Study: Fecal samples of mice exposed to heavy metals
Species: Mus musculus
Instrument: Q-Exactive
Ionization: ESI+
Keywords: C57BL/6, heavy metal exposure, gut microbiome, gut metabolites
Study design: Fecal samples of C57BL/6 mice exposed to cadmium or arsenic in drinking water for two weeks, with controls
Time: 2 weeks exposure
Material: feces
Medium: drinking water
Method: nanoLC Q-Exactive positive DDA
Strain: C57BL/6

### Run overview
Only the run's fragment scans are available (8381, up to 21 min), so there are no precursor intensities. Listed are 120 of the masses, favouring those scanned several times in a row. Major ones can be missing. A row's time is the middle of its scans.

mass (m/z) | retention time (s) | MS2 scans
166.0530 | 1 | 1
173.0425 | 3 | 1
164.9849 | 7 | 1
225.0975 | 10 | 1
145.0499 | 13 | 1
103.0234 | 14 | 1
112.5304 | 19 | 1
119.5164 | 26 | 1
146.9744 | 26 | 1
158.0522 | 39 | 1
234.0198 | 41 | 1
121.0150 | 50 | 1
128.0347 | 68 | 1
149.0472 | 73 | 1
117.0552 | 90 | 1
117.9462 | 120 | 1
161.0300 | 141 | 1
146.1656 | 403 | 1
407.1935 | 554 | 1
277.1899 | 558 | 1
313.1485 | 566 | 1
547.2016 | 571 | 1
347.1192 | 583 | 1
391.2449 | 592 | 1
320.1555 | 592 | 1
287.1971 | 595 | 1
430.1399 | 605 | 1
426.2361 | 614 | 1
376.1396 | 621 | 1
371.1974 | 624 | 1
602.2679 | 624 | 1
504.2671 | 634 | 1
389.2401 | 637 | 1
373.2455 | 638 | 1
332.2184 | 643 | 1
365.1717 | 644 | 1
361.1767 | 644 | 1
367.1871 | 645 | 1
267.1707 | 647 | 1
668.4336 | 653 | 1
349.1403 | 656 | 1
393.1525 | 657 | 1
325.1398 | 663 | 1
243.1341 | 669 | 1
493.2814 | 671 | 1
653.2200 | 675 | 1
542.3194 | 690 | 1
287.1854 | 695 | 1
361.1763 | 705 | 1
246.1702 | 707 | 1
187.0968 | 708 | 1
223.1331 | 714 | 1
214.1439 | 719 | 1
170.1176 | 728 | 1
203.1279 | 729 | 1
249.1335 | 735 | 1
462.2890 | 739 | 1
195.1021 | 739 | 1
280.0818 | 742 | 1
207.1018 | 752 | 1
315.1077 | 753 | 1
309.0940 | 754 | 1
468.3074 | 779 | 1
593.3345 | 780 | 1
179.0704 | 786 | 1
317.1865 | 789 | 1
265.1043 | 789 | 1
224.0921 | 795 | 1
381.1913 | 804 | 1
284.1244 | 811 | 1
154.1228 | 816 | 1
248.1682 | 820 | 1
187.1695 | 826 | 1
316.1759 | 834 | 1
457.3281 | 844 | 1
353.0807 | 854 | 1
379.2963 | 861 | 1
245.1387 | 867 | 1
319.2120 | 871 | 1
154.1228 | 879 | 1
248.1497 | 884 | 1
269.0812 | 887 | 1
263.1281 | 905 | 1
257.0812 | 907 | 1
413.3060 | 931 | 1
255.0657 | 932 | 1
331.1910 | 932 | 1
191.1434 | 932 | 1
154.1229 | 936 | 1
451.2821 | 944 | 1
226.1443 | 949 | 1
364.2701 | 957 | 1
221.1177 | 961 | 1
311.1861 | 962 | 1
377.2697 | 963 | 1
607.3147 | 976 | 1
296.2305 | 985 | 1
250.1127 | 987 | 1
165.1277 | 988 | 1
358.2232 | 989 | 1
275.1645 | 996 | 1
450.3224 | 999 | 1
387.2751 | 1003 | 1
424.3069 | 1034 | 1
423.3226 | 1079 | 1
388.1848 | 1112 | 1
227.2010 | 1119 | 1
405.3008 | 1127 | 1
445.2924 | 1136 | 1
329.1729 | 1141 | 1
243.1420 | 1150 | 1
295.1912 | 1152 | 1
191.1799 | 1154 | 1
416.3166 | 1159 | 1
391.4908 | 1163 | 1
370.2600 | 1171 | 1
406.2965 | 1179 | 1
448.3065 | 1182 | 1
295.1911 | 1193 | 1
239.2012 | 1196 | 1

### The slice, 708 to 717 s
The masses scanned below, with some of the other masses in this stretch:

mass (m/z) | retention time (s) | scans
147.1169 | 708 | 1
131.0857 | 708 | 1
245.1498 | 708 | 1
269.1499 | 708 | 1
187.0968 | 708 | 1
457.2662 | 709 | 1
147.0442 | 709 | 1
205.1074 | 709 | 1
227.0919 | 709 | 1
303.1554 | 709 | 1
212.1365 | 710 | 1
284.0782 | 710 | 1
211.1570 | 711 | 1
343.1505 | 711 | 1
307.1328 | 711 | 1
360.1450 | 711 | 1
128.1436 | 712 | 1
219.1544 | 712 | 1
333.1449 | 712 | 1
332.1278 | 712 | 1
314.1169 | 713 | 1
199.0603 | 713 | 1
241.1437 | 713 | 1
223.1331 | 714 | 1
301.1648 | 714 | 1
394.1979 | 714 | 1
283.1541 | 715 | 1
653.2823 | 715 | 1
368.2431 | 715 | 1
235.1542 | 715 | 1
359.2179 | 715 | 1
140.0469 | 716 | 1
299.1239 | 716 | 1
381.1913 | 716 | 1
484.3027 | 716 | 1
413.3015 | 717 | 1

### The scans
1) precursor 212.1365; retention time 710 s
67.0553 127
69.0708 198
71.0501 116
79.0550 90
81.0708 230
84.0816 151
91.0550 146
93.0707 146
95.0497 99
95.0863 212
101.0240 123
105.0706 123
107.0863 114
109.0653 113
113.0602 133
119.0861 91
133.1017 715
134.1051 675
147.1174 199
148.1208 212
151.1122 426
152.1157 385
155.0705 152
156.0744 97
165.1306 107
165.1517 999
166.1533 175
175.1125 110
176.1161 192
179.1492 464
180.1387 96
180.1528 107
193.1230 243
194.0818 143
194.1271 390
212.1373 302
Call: Losses from the precursor: H2O to 194.1271, 2 H2O to 176.1161, C2H4O2 to 152.1157, CH2O2 + H2O to 148.1208. Small ions: 84.0816 C5H10N+, 71.0501 C4H7O+, 69.0708 C5H9+.

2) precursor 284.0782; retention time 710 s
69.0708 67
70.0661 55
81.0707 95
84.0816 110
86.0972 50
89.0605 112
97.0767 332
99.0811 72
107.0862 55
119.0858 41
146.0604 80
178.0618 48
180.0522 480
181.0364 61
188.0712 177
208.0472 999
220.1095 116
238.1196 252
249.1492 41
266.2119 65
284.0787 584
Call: Ranked ion formulas (unconfirmed): C13H10N5O3+, score 0.60. Top candidate: [M+H]+ of C13H9N5O3. Under C13H10N5O3+: assigned ions: 208.0472 C7H6N5O3+, 188.0712 C11H10NO2+, 181.0364 C6H5N4O3+, 180.0522 C6H6N5O2+, 146.0604 C9H8NO+.

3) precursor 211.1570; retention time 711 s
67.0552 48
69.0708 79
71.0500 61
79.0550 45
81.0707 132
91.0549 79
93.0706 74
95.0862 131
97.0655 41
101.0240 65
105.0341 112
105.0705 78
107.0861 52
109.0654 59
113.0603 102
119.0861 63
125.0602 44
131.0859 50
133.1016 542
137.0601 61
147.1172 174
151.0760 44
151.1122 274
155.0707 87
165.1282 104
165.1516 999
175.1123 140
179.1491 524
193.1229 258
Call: Losses from the precursor: CH2O2 to 165.1516. Small ions: 165.1282 C11H17O+.

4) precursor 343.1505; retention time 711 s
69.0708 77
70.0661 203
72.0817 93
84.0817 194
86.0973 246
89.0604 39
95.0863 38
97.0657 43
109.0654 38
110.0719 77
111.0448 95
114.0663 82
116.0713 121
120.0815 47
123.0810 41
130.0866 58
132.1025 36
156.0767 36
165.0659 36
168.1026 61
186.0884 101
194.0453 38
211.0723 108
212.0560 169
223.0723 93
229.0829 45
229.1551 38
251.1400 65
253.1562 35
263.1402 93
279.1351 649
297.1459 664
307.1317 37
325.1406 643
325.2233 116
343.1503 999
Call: C15H23N2O7+; most likely C15H22N2O7 as [M+H]+. No structure assigned. Confidence 0.95.
Peak assignments:
  69.0708 C5H9+
  70.0661 C4H8N+
  72.0817 C4H10N+
  84.0817 C5H10N+
  86.0973 C5H12N+
  89.0604 C4H9O2+
  95.0863 C7H11+
  97.0657 C6H9O+
  109.0654 C7H9O+
  111.0448 C6H7O2+
  116.0713 C5H10NO2+
  120.0815 C8H10N+
  123.0810 C8H11O+
  130.0866 C6H12NO2+
  132.1025 C6H14NO2+
  165.0659 C8H9N2O2+ (C7H14O5 lost)
  168.1026 C9H14NO2+ (C6H9NO5 lost)
  194.0453 C9H8NO4+ (C6H15NO3 lost)
  211.0723 C9H11N2O4+ (C6H12O3 lost)
  212.0560 C9H10NO5+ (C6H13NO2 lost)
  223.0723 C10H11N2O4+ (C5H12O3 lost)
  229.0829 C9H13N2O5+ (C6H10O2 lost)
  229.1551 C11H21N2O3+ (C4H2O4 lost)
  251.1400 C13H19N2O3+ (C2H4O4 lost)
  253.1562 C13H21N2O3+ (C2H2O4 lost)
  263.1402 C14H19N2O3+ (CH4O4 lost)
  279.1351 C14H19N2O4+ (CH2O2 + H2O lost)
  297.1459 C14H21N2O5+ (CH2O2 lost)
  307.1317 C15H19N2O5+ (2 H2O lost)
  325.1406 C15H21N2O6+ (H2O lost)
  343.1503 C15H23N2O7+ precursor

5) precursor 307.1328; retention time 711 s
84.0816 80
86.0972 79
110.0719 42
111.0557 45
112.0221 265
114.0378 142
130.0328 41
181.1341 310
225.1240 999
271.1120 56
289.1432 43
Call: C12H23N2O5S+; most likely C12H22N2O5S as [M+H]+. No structure assigned. Confidence 0.72. Likely class: Carboxylic acids and derivatives.
Peak assignments:
  84.0816 C5H10N+
  86.0972 C5H12N+
  111.0557 C5H7N2O+ (C7H16O4S lost)
  112.0221 C5H6NS+ (C7H17NO5 lost)
  114.0378 C5H8NS+ (C7H15NO5 lost)
  130.0328 C5H8NOS+ (C7H15NO4 lost)
  181.1341 C10H17N2O+ (C2H6O4S lost)
  225.1240 C11H17N2O3+
  271.1120 C12H19N2O3S+ (2 H2O lost)

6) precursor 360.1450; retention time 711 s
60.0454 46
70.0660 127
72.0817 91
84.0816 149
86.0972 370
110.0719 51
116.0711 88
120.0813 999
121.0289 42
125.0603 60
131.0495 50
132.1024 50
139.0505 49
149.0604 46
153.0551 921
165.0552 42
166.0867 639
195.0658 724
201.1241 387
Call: C19H22NO6+; most likely C19H21NO6 as [M+H]+. No structure assigned. Confidence 0.80.
Peak assignments:
  60.0454 C2H6NO+
  70.0660 C4H8N+
  72.0817 C4H10N+
  84.0816 C5H10N+
  86.0972 C5H12N+
  116.0711 C5H10NO2+
  120.0813 C8H10N+
  121.0289 C7H5O2+
  125.0603 C7H9O2+
  131.0495 C9H7O+
  132.1024 C6H14NO2+
  149.0604 C9H9O2+
  153.0551 C8H9O3+
  165.0552 C9H9O3+ (C10H13NO3 lost)
  166.0867 C9H12NO2+ (C10H10O4 lost)
  195.0658 C10H11O4+ (C9H11NO2 lost)

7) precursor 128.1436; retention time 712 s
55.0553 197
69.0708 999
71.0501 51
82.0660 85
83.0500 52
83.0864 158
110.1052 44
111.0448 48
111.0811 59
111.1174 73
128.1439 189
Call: The ion is C8H18N+. Confidence 1.00.
Peak assignments:
  55.0553 C4H7+ (C4H11N lost)
  69.0708 C5H9+ (C3H9N lost)
  83.0864 C6H11+ (C2H7N lost)
  111.1174 C8H15+ (NH3 lost)
  128.1439 C8H18N+ precursor

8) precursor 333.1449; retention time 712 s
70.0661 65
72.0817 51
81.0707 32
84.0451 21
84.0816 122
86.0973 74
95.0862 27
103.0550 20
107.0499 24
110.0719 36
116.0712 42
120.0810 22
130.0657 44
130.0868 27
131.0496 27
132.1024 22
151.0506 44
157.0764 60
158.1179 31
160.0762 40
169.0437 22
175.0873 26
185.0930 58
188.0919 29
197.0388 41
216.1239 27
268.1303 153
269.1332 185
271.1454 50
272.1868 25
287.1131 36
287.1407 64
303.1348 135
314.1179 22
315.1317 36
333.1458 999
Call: Losses from the precursor: CH2O to 303.1348, CH2O2 to 287.1407, C8H13NO5 to 130.0657. Small ions: 157.0764 C10H9N2+, 132.1024 C6H14NO2+, 130.0868 C6H12NO2+, 130.0657 C9H8N+, 120.0810 C8H10N+, 116.0712 C5H10NO2+, 110.0719 C5H8N3+, 107.0499 C7H7O+, 103.0550 C8H7+, 95.0862 C7H11+, 86.0973 C5H12N+, 84.0816 C5H10N+, 84.0451 C4H6NO+, 81.0707 C6H9+, 72.0817 C4H10N+, 70.0661 C4H8N+.

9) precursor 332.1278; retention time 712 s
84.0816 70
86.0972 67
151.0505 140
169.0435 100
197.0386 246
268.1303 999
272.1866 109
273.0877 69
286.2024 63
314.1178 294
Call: The ion is C13H22N3O5S+. Confidence 0.90.
Peak assignments:
  84.0816 C5H10N+
  86.0972 C5H12N+
  151.0505 C7H7N2O2+ (C6H15NO3S lost)
  169.0435 C7H9N2OS+ (C6H13NO4 lost)
  197.0386 C8H9N2O2S+ (C5H13NO3 lost)
  268.1303 C12H18N3O4+ (CH4OS lost)
  314.1178 C13H20N3O4S+ (H2O lost)

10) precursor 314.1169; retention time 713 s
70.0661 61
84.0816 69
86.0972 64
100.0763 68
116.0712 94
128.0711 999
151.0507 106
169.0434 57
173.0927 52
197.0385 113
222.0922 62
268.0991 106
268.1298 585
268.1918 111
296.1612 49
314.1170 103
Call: Best ion formula, uncertain: C13H20N3O4S+. This ion alone may not settle the call. Confidence 0.79.
Peak assignments:
  70.0661 C4H8N+
  84.0816 C5H10N+
  86.0972 C5H12N+
  100.0763 C5H10NO+
  116.0712 C5H10NO2+ (C8H10N2O2S lost)
  128.0711 C6H10NO2+ (C7H10N2O2S lost)
  151.0507 C7H7N2O2+ (C6H13NO2S lost)
  169.0434 C7H9N2OS+ (C6H11NO3 lost)
  173.0927 C7H13N2O3+ (C6H7NOS lost)
  197.0385 C8H9N2O2S+ (C5H11NO2 lost)
  222.0922 C7H16N3O3S+ (C6H4O lost)
  268.1298 C12H18N3O4+ (CH2S lost)
  314.1170 C13H20N3O4S+ precursor

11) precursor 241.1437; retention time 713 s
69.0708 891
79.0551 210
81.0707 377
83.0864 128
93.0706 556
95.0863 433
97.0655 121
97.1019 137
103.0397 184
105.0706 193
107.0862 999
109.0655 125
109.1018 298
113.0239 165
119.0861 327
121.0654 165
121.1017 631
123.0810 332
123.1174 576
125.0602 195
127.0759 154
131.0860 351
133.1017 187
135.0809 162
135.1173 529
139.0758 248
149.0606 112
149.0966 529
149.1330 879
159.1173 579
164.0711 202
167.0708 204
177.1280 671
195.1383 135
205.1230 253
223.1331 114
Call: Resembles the [M+H-H2O]+ spectrum of 5-(6-Methyl-6-hydroxyheptyl)furan-2(5H)-one (CC(C)(O)CCCCCC1C=CC(=O)O1, m/z 195.1380); the precursor differs by +CH2O2. That gives C13H21O4+. Treat the relationship as a lead only.
Peak assignments:
  69.0708 C5H9+ (C8H12O4 lost)
  79.0551 C6H7+ (C7H14O4 lost)
  81.0707 C6H9+ (C7H12O4 lost)
  83.0864 C6H11+ (C7H10O4 lost)
  93.0706 C7H9+ (C6H12O4 lost)
  95.0863 C7H11+ (C6H10O4 lost)
  97.0655 C6H9O+ (C7H12O3 lost)
  97.1019 C7H13+ (C6H8O4 lost)
  103.0397 C4H7O3+ (C9H14O lost)
  105.0706 C8H9+ (C5H12O4 lost)
  107.0862 C8H11+ (C5H10O4 lost)
  109.0655 C7H9O+ (C6H12O3 lost)
  109.1018 C8H13+ (C5H8O4 lost)
  119.0861 C9H11+ (C4H10O4 lost)
  121.0654 C8H9O+ (C5H12O3 lost)
  121.1017 C9H13+ (C4H8O4 lost)
  123.1174 C9H15+ (C4H6O4 lost)
  125.0602 C7H9O2+ (C6H12O2 lost)
  127.0759 C7H11O2+ (C6H10O2 lost)
  131.0860 C10H11+
  133.1017 C10H13+ (C3H8O4 lost)
  135.0809 C9H11O+ (C4H10O3 lost)
  135.1173 C10H15+ (C3H6O4 lost)
  139.0758 C8H11O2+ (C5H10O2 lost)
  149.0966 C10H13O+ (C3H8O3 lost)
  149.1330 C11H17+ (C2H4O4 lost)
  159.1173 C12H15+
  167.0708 C9H11O3+ (C4H10O lost)
  177.1280 C12H17O+ (CH2O2 + H2O lost)
  195.1383 C12H19O2+ (CH2O2 lost)
  205.1230 C13H17O2+ (2 H2O lost)

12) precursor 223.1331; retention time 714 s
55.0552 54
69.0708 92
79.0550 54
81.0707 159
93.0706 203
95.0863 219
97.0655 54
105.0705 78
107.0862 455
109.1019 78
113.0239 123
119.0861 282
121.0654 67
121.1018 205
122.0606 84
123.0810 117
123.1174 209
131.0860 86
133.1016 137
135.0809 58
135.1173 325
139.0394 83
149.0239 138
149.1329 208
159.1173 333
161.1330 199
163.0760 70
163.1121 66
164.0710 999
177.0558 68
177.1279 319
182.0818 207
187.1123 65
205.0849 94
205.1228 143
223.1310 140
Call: The ion is C13H19O3+. Confidence 1.00.
Peak assignments:
  55.0552 C4H7+ (C9H12O3 lost)
  69.0708 C5H9+ (C8H10O3 lost)
  79.0550 C6H7+ (C7H12O3 lost)
  81.0707 C6H9+ (C7H10O3 lost)
  93.0706 C7H9+ (C6H10O3 lost)
  95.0863 C7H11+ (C6H8O3 lost)
  97.0655 C6H9O+ (C7H10O2 lost)
  105.0705 C8H9+ (C5H10O3 lost)
  107.0862 C8H11+ (C5H8O3 lost)
  109.1019 C8H13+ (C5H6O3 lost)
  113.0239 C5H5O3+ (C8H14 lost)
  119.0861 C9H11+ (C4H8O3 lost)
  121.0654 C8H9O+ (C5H10O2 lost)
  121.1018 C9H13+ (C4H6O3 lost)
  123.0810 C8H11O+ (C5H8O2 lost)
  123.1174 C9H15+ (C4H4O3 lost)
  131.0860 C10H11+ (C3H8O3 lost)
  133.1016 C10H13+ (C3H6O3 lost)
  135.0809 C9H11O+ (C4H8O2 lost)
  135.1173 C10H15+ (C3H4O3 lost)
  139.0394 C7H7O3+ (C6H12 lost)
  149.1329 C11H17+ (C2H2O3 lost)
  159.1173 C12H15+ (CH2O2 + H2O lost)
  161.1330 C12H17+ (CH2O3 lost)
  163.0760 C10H11O2+ (C3H8O lost)
  163.1121 C11H15O+ (C2H4O2 lost)
  177.1279 C12H17O+ (CH2O2 lost)
  187.1123 C13H15O+ (2 H2O lost)
  205.1228 C13H17O2+ (H2O lost)

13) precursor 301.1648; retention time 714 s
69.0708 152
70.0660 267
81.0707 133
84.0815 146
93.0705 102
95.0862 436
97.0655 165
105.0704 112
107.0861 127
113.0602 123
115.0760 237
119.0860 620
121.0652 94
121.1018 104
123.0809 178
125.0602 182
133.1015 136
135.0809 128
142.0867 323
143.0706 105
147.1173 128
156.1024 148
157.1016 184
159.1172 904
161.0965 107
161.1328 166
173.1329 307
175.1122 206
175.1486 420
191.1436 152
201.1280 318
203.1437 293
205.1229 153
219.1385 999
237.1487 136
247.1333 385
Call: Losses from the precursor: 3 H2O to 247.1333, CH2O2 + H2O to 237.1487, C6H12O6 to 121.1018. Small ions: 161.1328 C12H17+, 147.1173 C11H15+, 142.0867 C7H12NO2+, 135.0809 C9H11O+, 133.1015 C10H13+, 125.0602 C7H9O2+, 123.0809 C8H11O+, 121.1018 C9H13+, 121.0652 C8H9O+, 119.0860 C9H11+, 115.0760 C6H11O2+, 113.0602 C6H9O2+, 107.0861 C8H11+, 105.0704 C8H9+, 97.0655 C6H9O+, 95.0862 C7H11+, 93.0705 C7H9+, 84.0815 C5H10N+, 81.0707 C6H9+, 70.0660 C4H8N+, 69.0708 C5H9+.

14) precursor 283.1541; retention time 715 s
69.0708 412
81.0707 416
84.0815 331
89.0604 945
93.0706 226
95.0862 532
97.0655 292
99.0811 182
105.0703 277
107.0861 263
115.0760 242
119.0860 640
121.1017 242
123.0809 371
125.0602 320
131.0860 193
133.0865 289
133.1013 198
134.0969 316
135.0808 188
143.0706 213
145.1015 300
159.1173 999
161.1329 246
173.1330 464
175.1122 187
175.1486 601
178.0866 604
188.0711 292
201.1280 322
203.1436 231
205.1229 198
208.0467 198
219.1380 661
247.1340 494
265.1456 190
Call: Losses from the precursor: 2 H2O to 247.1340, CH2O2 + H2O to 219.1380, C6H10O5 to 121.1017. Small ions: 173.1330 C13H17+, 161.1329 C12H17+, 159.1173 C12H15+, 145.1015 C11H13+, 134.0969 C9H12N+, 133.1013 C10H13+, 133.0865 C6H13O3+, 131.0860 C10H11+, 125.0602 C7H9O2+, 123.0809 C8H11O+, 121.1017 C9H13+, 119.0860 C9H11+, 115.0760 C6H11O2+, 107.0861 C8H11+, 105.0703 C8H9+, 99.0811 C6H11O+, 97.0655 C6H9O+, 95.0862 C7H11+, 93.0706 C7H9+, 89.0604 C4H9O2+, 84.0815 C5H10N+, 81.0707 C6H9+, 69.0708 C5H9+.

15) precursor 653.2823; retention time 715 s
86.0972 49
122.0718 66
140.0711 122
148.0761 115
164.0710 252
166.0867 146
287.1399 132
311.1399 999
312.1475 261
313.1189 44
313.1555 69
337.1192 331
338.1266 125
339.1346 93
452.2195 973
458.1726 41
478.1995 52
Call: Small ions: 140.0711 C7H10NO2+, 122.0718 C6H8N3+.

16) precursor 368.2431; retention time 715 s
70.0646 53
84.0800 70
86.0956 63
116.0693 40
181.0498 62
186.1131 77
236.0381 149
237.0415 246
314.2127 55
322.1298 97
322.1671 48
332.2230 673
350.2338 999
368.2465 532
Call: Best ion formula, uncertain: C20H34NO5+. This ion alone may not settle the call. Confidence 0.70.
Peak assignments:
  181.0498 C9H9O4+ (C11H25NO lost)
  186.1131 C9H16NO3+ (C11H18O2 lost)
  314.2127 C20H28NO2+ (3 H2O lost)
  332.2230 C20H30NO3+ (2 H2O lost)
  350.2338 C20H32NO4+ (H2O lost)
  368.2465 C20H34NO5+ precursor

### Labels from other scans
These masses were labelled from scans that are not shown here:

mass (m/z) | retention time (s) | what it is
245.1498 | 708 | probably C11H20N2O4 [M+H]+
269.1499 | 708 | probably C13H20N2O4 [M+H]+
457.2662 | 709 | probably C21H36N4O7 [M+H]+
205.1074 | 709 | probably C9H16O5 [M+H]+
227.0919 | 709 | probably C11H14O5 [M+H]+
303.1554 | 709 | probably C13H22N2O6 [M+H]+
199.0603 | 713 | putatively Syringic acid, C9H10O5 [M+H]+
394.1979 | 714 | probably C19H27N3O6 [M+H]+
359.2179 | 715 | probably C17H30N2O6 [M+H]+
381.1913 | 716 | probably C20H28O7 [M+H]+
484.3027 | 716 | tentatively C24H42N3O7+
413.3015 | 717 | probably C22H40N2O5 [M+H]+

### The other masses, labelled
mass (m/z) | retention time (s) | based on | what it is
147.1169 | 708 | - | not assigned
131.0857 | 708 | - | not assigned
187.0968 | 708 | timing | probably [M+H-H2O]+ of the molecule that gives 205.1074 (C9H16O5)
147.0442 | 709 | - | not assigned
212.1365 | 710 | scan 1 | not assigned
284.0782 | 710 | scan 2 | not assigned
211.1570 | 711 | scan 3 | not assigned
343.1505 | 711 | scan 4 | probably C15H22N2O7 [M+H]+
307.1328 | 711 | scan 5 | probably C12H22N2O5S [M+H]+
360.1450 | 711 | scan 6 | probably C19H21NO6 [M+H]+
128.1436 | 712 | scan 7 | C8H18N+
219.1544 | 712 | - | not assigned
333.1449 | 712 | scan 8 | not assigned
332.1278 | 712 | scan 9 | C13H22N3O5S+
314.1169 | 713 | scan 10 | tentatively C13H20N3O4S+
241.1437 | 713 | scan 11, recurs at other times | C13H21O4+ (perhaps background, or a peak's tail)
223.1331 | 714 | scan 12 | C13H19O3+
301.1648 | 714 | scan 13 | not assigned
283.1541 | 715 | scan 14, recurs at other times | not assigned (perhaps background, or a peak's tail)
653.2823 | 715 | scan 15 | not assigned
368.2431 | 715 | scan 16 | tentatively C20H34NO5+
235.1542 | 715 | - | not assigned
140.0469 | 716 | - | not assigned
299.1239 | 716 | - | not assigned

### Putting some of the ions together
- At 709 s, 2 masses probably come from one molecule, C9H16O5: 205.1074 [M+H]+ and 187.0968 [M+H-H2O]+.